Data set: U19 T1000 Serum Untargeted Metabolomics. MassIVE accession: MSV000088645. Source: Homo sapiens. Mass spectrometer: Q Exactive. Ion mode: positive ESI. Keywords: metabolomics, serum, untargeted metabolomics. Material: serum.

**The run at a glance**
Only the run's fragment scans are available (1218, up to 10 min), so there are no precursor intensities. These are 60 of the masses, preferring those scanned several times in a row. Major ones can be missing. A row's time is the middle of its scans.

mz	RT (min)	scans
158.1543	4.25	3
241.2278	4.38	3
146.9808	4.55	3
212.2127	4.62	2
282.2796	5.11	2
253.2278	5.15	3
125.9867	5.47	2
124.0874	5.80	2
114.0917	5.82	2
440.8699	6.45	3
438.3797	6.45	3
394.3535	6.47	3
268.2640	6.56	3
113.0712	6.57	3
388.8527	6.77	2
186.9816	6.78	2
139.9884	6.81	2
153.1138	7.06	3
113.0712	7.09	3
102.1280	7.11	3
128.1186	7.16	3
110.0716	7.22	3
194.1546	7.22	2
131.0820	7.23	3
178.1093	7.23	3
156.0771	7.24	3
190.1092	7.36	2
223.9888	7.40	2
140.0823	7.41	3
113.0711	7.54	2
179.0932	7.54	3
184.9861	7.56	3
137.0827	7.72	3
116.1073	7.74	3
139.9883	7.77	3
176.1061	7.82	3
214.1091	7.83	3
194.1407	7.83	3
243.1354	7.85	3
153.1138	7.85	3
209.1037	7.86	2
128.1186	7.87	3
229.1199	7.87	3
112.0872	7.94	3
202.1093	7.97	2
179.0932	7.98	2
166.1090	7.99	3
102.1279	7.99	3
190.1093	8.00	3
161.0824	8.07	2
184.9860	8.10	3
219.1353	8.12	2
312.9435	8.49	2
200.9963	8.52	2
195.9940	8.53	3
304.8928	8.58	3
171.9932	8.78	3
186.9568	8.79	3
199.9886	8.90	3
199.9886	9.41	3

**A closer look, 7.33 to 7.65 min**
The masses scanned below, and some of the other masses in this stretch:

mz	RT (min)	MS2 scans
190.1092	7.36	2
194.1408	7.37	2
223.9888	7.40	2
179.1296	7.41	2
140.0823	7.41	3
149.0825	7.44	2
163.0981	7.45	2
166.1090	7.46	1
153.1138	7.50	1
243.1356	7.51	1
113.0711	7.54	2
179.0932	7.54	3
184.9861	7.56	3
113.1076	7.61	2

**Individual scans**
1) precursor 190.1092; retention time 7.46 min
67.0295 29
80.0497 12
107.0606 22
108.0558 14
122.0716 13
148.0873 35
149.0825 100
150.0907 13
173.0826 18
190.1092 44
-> Composition C9H12N5+; not identified further.
Fragment ions:
  67.0295 C3H3N2+
  80.0497 C5H6N+
  107.0606 C6H7N2+ (C3H5N3 lost)
  108.0558 C5H6N3+ (C4H6N2 lost)
  122.0716 C6H8N3+ (C3H4N2 lost)
  148.0873 C8H10N3+ (CH2N2 lost)
  149.0825 C7H9N4+ (C2H3N lost)
  150.0907 C7H10N4+•
  173.0826 C9H9N4+ (NH3 lost)
  190.1092 precursor

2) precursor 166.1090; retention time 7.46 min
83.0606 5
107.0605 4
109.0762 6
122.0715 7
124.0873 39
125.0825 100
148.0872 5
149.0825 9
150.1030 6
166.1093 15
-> Composition C7H12N5+; not identified further.
Fragment ions:
  83.0606 C4H7N2+ (C3H5N3 lost)
  109.0762 C6H9N2+ (CH3N3 lost)
  122.0715 C6H8N3+ (CH4N2 lost)
  124.0873 C6H10N3+ (CH2N2 lost)
  125.0825 C5H9N4+ (C2H3N lost)
  149.0825 C7H9N4+ (NH3 lost)
  166.1093 precursor

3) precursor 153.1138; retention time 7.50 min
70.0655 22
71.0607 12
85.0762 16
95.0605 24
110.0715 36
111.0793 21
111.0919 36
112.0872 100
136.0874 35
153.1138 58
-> Composition C7H13N4+; not identified further.
Fragment ions:
  70.0655 C4H8N+ (C3H5N3 lost)
  71.0607 C3H7N2+ (C4H6N2 lost)
  85.0762 C4H9N2+ (C3H4N2 lost)
  95.0605 C5H7N2+ (C2H6N2 lost)
  110.0715 C5H8N3+ (C2H5N lost)
  111.0919 C6H11N2+ (CH2N2 lost)
  112.0872 C5H10N3+ (C2H3N lost)
  136.0874 C7H10N3+ (NH3 lost)
  153.1138 precursor

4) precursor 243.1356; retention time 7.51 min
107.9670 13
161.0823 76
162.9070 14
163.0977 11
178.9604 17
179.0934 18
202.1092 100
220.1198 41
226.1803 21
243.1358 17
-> Composition C12H15N6+; not identified further. This ion alone may not settle the call.
Fragment ions:
  161.0823 C8H9N4+ (C4H6N2 lost)
  163.0977 C8H11N4+ (C4H4N2 lost)
  202.1092 C10H12N5+ (C2H3N lost)
  243.1358 precursor

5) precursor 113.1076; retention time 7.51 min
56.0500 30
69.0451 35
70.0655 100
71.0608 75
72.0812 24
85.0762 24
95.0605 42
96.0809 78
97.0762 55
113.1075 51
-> Ion C6H13N2+, likely [M+H]+ of C6H12N2; structure open.
Fragment ions:
  56.0500 C3H6N+ (C3H7N lost)
  69.0451 C3H5N2+ (C3H8 lost)
  70.0655 C4H8N+ (C2H5N lost)
  71.0608 C3H7N2+ (C3H6 lost)
  72.0812 C4H10N+ (C2H3N lost)
  85.0762 C4H9N2+ (C2H4 lost)
  96.0809 C6H10N+ (NH3 lost)
  97.0762 C5H9N2+ (CH4 lost)
  113.1075 precursor

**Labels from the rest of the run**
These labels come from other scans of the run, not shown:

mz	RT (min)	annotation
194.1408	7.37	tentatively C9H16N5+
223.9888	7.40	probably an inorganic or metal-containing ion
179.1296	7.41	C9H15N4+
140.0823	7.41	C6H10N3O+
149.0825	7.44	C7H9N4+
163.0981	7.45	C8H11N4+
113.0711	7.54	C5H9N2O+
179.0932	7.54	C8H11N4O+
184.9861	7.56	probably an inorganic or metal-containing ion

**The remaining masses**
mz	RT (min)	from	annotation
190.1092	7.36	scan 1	C9H12N5+
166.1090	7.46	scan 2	C7H12N5+
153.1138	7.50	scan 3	C7H13N4+
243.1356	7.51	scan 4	probably C12H15N6+
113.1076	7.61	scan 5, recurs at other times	probably C6H12N2 [M+H]+ (perhaps background, or a peak's tail)